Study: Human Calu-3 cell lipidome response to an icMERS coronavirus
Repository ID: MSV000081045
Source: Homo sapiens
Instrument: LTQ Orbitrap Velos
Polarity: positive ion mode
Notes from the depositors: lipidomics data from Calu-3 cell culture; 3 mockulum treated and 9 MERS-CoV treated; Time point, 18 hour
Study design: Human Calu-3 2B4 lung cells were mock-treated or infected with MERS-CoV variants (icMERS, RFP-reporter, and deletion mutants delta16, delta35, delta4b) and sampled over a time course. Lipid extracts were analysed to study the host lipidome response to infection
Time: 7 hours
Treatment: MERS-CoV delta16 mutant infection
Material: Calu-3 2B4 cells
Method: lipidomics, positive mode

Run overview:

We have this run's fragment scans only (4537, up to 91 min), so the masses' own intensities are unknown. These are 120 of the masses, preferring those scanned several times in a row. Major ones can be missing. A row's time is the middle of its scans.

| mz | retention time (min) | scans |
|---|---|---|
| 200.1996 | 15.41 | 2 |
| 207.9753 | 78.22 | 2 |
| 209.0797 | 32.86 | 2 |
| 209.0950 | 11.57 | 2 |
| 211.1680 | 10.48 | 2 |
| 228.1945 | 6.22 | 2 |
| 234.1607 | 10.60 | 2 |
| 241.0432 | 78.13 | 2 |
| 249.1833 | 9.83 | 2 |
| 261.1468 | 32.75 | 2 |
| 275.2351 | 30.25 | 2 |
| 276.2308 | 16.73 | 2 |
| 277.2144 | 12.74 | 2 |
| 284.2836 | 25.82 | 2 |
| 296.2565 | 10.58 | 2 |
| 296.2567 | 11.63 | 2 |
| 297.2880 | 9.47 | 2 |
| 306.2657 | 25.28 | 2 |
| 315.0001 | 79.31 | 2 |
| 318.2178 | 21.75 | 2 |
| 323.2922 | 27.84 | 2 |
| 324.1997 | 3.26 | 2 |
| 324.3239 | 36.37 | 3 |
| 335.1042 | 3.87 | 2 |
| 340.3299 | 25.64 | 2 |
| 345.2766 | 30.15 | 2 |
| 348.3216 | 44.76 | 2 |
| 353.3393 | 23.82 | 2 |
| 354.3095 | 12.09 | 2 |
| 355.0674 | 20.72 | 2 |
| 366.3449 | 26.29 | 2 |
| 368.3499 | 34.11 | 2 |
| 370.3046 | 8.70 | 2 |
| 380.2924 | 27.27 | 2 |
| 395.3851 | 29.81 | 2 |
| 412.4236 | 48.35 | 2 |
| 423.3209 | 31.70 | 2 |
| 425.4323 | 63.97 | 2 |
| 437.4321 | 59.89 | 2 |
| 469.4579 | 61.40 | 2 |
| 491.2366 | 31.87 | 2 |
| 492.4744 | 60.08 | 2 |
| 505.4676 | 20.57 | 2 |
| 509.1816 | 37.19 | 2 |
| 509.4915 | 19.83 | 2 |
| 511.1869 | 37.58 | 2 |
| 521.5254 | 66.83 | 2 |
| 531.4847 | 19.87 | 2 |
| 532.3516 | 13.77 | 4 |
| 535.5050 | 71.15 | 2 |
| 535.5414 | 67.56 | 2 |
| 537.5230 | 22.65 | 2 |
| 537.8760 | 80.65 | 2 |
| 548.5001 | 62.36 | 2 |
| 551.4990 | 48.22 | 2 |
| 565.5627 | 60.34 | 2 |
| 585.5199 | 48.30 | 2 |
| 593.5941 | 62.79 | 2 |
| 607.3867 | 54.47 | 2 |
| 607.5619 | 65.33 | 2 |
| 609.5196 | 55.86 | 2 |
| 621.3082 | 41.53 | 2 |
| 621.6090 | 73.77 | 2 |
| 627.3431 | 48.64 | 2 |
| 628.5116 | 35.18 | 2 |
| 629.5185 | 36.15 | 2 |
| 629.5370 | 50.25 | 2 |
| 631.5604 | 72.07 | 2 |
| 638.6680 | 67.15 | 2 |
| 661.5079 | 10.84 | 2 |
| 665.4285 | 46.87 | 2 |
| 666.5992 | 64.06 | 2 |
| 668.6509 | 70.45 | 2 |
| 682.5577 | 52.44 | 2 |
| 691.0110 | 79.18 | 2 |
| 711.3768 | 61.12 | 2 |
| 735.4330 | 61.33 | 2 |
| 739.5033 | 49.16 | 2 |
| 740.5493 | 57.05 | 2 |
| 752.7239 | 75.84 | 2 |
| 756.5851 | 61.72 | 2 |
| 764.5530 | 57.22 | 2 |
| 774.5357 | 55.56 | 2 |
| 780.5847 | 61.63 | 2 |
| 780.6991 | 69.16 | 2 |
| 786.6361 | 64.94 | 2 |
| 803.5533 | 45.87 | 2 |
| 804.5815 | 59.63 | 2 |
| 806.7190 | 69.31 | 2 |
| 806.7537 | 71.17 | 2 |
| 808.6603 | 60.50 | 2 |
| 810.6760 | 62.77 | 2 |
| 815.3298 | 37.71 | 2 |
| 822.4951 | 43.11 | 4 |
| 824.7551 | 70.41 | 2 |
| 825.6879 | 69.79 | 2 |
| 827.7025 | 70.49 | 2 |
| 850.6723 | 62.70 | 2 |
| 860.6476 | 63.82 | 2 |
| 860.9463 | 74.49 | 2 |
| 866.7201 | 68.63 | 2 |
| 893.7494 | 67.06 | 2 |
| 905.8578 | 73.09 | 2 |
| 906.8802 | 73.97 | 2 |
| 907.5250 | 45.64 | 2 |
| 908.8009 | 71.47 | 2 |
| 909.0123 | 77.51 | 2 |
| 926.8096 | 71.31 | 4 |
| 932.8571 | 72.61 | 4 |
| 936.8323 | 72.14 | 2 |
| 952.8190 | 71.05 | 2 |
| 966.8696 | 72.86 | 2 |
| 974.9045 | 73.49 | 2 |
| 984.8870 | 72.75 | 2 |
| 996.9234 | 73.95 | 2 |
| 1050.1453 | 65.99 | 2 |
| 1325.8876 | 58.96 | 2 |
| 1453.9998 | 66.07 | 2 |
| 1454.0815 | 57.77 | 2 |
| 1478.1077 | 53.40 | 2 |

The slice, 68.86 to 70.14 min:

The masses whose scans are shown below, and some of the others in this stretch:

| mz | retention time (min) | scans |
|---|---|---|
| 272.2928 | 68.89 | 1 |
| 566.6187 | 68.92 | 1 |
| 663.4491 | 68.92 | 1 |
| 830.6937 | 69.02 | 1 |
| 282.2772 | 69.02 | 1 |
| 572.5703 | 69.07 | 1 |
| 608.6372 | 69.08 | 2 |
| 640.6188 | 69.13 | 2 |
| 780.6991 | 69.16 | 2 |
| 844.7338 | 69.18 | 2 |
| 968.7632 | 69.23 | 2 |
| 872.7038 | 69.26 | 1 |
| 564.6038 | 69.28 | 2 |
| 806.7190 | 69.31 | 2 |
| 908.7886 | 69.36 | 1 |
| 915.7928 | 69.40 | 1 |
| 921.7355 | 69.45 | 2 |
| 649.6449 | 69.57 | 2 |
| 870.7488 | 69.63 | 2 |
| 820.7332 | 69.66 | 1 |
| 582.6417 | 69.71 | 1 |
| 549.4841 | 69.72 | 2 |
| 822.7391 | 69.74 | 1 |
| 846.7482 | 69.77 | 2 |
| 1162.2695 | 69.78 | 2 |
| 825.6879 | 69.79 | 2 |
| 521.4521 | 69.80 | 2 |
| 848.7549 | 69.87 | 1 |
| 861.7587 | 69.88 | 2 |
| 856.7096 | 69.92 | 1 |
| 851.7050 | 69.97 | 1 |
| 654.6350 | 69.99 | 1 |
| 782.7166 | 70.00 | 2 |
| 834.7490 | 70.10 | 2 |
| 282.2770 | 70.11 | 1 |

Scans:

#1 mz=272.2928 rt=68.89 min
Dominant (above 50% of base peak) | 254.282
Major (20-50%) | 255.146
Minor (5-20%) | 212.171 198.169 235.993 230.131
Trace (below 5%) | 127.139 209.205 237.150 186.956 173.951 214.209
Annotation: Composition C17H38NO+; not identified further.

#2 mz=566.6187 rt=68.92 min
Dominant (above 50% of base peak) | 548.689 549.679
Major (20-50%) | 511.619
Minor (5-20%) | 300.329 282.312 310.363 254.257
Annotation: Composition C38H80NO+; not identified further. This scan alone may not settle the call.

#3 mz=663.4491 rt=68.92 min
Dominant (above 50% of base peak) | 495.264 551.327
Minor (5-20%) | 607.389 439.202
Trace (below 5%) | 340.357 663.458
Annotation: [M+H]+ of C42H63O4P; probably Tris(2,4-di-tert-butylphenyl)phosphate, CC(C)(C)c1ccc(OP(=O)(Oc2ccc(C(C)(C)C)cc2C(C)(C)C)Oc2ccc(C(C)(C)C)cc2C(C)(C)C)c(C(C)(C)C)c1 or a near isomer. Confidence 0.75. Likely class: Organic phosphoric acids and derivatives.
Peak assignments: 439.202 = C26H32O4P+; 495.264 = C30H40O4P+; 551.327 = C34H48O4P+; 607.389 = C38H56O4P+ (loss of C4H8); 663.458 = C42H64O4P+ (precursor)
Chance of each structure for C42H63O4P [M+H]+: Tris(2,4-di-tert-butylphenyl)phosphate, CC(C)(C)c1ccc(OP(=O)(Oc2ccc(C(C)(C)C)cc2C(C)(C)C)Oc2ccc(C(C)(C)C)cc2C(C)(C)C)c(C(C)(C)C)c1 (40%); tris(3,5-ditert-butylphenyl) phosphate, CC(C)(C)c1cc(OP(=O)(Oc2cc(C(C)(C)C)cc(C(C)(C)C)c2)Oc2cc(C(C)(C)C)cc(C(C)(C)C)c2)cc(C(C)(C)C)c1 (4%); other (56%)

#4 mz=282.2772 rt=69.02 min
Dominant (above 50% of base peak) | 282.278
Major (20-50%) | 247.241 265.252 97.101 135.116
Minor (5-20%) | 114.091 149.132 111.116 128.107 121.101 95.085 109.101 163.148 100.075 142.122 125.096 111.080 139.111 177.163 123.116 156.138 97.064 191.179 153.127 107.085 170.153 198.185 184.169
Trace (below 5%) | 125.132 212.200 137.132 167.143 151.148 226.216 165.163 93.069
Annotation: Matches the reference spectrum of FA 18:1 amide: C18H35NO, ion [M+H]+. The chain is known only by its carbons and double bonds.
Peak assignments: 93.069 = C7H9+; 95.085 = C7H11+; 97.064 = C6H9O+; 97.101 = C7H13+; 100.075 = C5H10NO+; 107.085 = C8H11+; 109.101 = C8H13+; 111.080 = C7H11O+; 111.116 = C8H15+; 114.091 = C6H12NO+; 121.101 = C9H13+; 123.116 = C9H15+; 125.096 = C8H13O+; 125.132 = C9H17+; 128.107 = C7H14NO+; 135.116 = C10H15+; 137.132 = C10H17+; 139.111 = C9H15O+; 142.122 = C8H16NO+; 149.132 = C11H17+; 151.148 = C11H19+; 153.127 = C10H17O+; 156.138 = C9H18NO+; 165.163 = C12H21+; 167.143 = C11H19O+; 170.153 = C10H20NO+; 184.169 = C11H22NO+ (loss of C7H14); 198.185 = C12H24NO+ (loss of C6H12); 212.200 = C13H26NO+ (loss of C5H10); 226.216 = C14H28NO+ (loss of C4H8); 247.241 = C18H31+ (loss of H2O + NH3); 265.252 = C18H33O+ (loss of NH3); 282.278 = C18H36NO+ (precursor)

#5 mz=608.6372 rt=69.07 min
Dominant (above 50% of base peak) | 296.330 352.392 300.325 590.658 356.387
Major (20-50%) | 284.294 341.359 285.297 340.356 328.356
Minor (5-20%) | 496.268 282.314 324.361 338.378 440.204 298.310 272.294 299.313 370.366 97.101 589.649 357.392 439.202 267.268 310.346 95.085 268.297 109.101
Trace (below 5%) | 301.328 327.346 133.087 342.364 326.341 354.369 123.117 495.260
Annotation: Low-mass fragments fit 109.101 C8H13+, 97.101 C7H13+, 95.085 C7H11+.

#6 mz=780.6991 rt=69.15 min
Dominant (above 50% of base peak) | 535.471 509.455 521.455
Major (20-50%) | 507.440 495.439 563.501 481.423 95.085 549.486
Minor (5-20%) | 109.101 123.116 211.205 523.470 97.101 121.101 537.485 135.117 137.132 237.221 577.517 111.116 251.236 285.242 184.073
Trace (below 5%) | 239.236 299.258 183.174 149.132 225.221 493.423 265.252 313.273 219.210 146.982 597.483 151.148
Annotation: triacylglycerol; TG 45:1; C48H90O6; [M+NH4]+. Only the total of carbons and double bonds is known.
Peak assignments: 95.085 = C7H11+; 97.101 = C7H13+; 109.101 = C8H13+; 111.116 = C8H15+; 121.101 = C9H13+; 123.116 = C9H15+; 135.117 = C10H15+; 137.132 = C10H17+; 149.132 = C11H17+; 183.174 = C12H23O+; 211.205 = C14H27O+; 225.221 = C15H29O+; 237.221 = C16H29O+; 239.236 = C16H31O+; 251.236 = C17H31O+; 285.242 = C17H33O3+; 299.258 = C18H35O3+; 481.423 = C30H57O4+; 493.423 = C31H57O4+; 495.439 = C31H59O4+; 507.440 = C32H59O4+; 509.455 = C32H61O4+; 521.455 = C33H61O4+; 523.470 = C33H63O4+; 535.471 = C34H63O4+; 537.485 = C34H65O4+; 549.486 = C35H65O4+; 563.501 = C36H67O4+; 577.517 = C37H69O4+

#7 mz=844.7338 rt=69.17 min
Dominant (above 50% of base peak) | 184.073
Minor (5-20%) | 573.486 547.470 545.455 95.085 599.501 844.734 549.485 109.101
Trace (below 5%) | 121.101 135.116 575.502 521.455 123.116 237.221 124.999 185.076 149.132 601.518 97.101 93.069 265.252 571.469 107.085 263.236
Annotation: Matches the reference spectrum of TG 50:4: C53H94O6, ion [M+NH4]+.
Peak assignments: 93.069 = C7H9+; 95.085 = C7H11+; 97.101 = C7H13+; 107.085 = C8H11+; 109.101 = C8H13+; 121.101 = C9H13+; 123.116 = C9H15+; 135.116 = C10H15+; 149.132 = C11H17+; 237.221 = C16H29O+; 263.236 = C18H31O+; 265.252 = C18H33O+; 521.455 = C33H61O4+; 545.455 = C35H61O4+; 547.470 = C35H63O4+; 549.485 = C35H65O4+; 571.469 = C37H63O4+; 573.486 = C37H65O4+; 575.502 = C37H67O4+; 599.501 = C39H67O4+; 601.518 = C39H69O4+; 844.734 = C53H98NO6+ (precursor)

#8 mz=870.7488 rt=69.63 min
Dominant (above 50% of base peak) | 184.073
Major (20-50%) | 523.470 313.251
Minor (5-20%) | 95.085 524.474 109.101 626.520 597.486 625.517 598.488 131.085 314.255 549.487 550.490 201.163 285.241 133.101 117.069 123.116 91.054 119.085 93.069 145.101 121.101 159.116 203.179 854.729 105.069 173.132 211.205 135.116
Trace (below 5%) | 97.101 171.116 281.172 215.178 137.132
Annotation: Level 3: TG 52:5 | C55H96O6 | [M+NH4]+. Only the total of carbons and double bonds is known.
Peak assignments: 91.054 = C7H7+; 93.069 = C7H9+; 95.085 = C7H11+; 97.101 = C7H13+; 105.069 = C8H9+; 109.101 = C8H13+; 117.069 = C9H9+; 119.085 = C9H11+; 121.101 = C9H13+; 123.116 = C9H15+; 131.085 = C10H11+; 133.101 = C10H13+; 135.116 = C10H15+; 137.132 = C10H17+; 145.101 = C11H13+; 159.116 = C12H15+; 171.116 = C13H15+; 173.132 = C13H17+; 201.163 = C15H21+; 203.179 = C15H23+; 211.205 = C14H27O+; 215.178 = C16H23+; 285.241 = C17H33O3+; 313.251 = C22H33O+; 523.470 = C33H63O4+; 549.487 = C35H65O4+; 597.486 = C39H65O4+; 625.517 = C41H69O4+

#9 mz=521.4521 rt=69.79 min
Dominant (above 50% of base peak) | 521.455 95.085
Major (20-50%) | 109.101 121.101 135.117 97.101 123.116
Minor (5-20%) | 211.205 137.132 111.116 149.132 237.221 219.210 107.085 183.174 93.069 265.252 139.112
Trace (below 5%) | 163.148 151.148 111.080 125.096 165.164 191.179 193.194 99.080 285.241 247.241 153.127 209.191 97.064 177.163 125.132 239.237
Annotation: Composition C33H61O4+; not identified further. Confidence 1.00.
Peak assignments: 93.069 = C7H9+; 95.085 = C7H11+; 97.101 = C7H13+; 99.080 = C6H11O+; 107.085 = C8H11+; 109.101 = C8H13+; 111.080 = C7H11O+; 111.116 = C8H15+; 121.101 = C9H13+; 123.116 = C9H15+; 125.096 = C8H13O+; 135.117 = C10H15+; 137.132 = C10H17+; 139.112 = C9H15O+; 149.132 = C11H17+; 151.148 = C11H19+; 163.148 = C12H19+; 165.164 = C12H21+; 183.174 = C12H23O+; 191.179 = C14H23+; 193.194 = C14H25+; 211.205 = C14H27O+; 219.210 = C16H27+; 237.221 = C16H29O+; 265.252 = C18H33O+; 521.455 = C33H61O4+ (precursor)

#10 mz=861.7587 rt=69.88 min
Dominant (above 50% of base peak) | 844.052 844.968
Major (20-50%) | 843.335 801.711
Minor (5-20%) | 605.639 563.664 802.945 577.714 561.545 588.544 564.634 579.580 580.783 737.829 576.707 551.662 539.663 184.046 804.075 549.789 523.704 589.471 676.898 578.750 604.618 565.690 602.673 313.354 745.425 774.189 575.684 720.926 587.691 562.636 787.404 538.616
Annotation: Tentative composition C53H101N2O6+. Another ion of the same compound would help confirm this.

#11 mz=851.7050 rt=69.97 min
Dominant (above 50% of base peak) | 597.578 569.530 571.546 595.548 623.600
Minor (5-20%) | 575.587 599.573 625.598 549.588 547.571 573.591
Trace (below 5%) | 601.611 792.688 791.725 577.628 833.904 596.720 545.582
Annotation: Composition C53H96NaO6+; not identified further. This scan alone may not settle the call.

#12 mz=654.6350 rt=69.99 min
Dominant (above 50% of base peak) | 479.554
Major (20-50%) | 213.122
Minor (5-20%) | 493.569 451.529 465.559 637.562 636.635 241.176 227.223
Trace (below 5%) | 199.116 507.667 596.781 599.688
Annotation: Tentative composition C41H84NO4+. Confidence 0.85.
Peak assignments: 479.554 = C34H71+; 493.569 = C35H73+

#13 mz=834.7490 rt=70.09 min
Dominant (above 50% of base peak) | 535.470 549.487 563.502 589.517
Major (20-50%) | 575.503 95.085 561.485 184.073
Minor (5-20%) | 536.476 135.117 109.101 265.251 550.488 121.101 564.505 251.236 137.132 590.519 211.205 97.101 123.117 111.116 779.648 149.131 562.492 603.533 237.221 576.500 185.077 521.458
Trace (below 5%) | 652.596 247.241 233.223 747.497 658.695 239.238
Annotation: triacylglycerol; TG 49:2; C52H96O6; [M+NH4]+. Only the total of carbons and double bonds is known.
Peak assignments: 95.085 = C7H11+; 97.101 = C7H13+; 109.101 = C8H13+; 111.116 = C8H15+; 121.101 = C9H13+; 123.117 = C9H15+; 135.117 = C10H15+; 137.132 = C10H17+; 149.131 = C11H17+; 211.205 = C14H27O+; 237.221 = C16H29O+; 247.241 = C18H31+; 251.236 = C17H31O+; 265.251 = C18H33O+; 535.470 = C34H63O4+; 549.487 = C35H65O4+; 561.485 = C36H65O4+; 563.502 = C36H67O4+; 575.503 = C37H67O4+; 589.517 = C38H69O4+; 603.533 = C39H71O4+

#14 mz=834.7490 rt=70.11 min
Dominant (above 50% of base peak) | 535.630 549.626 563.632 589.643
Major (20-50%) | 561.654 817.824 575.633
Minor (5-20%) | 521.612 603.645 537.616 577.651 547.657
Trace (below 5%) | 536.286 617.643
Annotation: Tentative composition C52H100NO6+.

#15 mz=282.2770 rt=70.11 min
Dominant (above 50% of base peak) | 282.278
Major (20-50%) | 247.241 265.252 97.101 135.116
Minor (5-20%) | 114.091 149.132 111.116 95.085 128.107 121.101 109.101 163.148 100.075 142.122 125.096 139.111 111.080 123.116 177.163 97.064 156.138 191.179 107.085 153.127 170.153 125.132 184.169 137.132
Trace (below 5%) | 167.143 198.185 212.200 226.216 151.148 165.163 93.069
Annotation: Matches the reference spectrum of FA 18:1 amide: C18H35NO, ion [M+H]+. The chain is known only by its carbons and double bonds.
Peak assignments: 93.069 = C7H9+; 95.085 = C7H11+; 97.064 = C6H9O+; 97.101 = C7H13+; 100.075 = C5H10NO+; 107.085 = C8H11+; 109.101 = C8H13+; 111.080 = C7H11O+; 111.116 = C8H15+; 114.091 = C6H12NO+; 121.101 = C9H13+; 123.116 = C9H15+; 125.096 = C8H13O+; 125.132 = C9H17+; 128.107 = C7H14NO+; 135.116 = C10H15+; 137.132 = C10H17+; 139.111 = C9H15O+; 142.122 = C8H16NO+; 149.132 = C11H17+; 151.148 = C11H19+; 153.127 = C10H17O+; 156.138 = C9H18NO+; 165.163 = C12H21+; 167.143 = C11H19O+; 170.153 = C10H20NO+; 184.169 = C11H22NO+ (loss of C7H14); 198.185 = C12H24NO+ (loss of C6H12); 212.200 = C13H26NO+ (loss of C5H10); 226.216 = C14H28NO+ (loss of C4H8); 247.241 = C18H31+ (loss of H2O + NH3); 265.252 = C18H33O+ (loss of NH3); 282.278 = C18H36NO+ (precursor)

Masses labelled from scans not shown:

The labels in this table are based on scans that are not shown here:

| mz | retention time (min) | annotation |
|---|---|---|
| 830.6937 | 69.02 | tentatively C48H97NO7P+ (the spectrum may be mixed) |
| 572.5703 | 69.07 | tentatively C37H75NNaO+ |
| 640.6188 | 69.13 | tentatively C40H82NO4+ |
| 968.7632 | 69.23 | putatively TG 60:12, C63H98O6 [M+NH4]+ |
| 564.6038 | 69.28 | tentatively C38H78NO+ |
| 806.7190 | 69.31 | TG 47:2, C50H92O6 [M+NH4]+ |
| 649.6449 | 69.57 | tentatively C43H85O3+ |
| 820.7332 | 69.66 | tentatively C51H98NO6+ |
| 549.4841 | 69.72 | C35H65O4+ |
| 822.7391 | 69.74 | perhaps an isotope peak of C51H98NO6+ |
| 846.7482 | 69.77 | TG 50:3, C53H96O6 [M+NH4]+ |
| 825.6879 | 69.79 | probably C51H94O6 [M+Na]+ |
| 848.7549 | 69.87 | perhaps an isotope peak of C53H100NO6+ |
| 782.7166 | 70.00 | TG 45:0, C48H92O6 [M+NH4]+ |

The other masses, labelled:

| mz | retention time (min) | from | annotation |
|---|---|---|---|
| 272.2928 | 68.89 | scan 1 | probably C17H38NO+ |
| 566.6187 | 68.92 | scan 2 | probably C38H80NO+ |
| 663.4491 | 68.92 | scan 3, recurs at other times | likely Tris(2,4-di-tert-butylphenyl)phosphate or an isomer, C42H63O4P [M+H]+, usually a lab contaminant (perhaps background, or a peak's tail) |
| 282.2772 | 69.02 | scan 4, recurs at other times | putatively FA 18:1 amide, C18H35NO [M+H]+, usually a lab contaminant (perhaps background, or a peak's tail) |
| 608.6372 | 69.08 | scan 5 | unassigned |
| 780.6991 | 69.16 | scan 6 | TG 45:1, C48H90O6 [M+NH4]+ |
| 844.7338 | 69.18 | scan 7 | putatively TG 50:4, C53H94O6 [M+NH4]+ |
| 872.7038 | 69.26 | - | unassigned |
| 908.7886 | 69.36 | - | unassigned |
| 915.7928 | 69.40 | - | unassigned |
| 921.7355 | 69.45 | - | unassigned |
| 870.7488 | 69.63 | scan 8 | TG 52:5, C55H96O6 [M+NH4]+ |
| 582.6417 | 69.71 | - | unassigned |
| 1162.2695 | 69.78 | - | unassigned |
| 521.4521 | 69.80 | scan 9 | C33H61O4+ |
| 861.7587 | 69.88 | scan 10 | tentatively C53H101N2O6+ |
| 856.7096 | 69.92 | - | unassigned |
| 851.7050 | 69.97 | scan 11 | probably C53H96NaO6+ |
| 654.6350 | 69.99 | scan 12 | tentatively C41H84NO4+ |
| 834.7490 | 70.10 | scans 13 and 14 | TG 49:2, C52H96O6 [M+NH4]+ |
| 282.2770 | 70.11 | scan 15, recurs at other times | putatively FA 18:1 amide, C18H35NO [M+H]+, usually a lab contaminant (perhaps background, or a peak's tail) |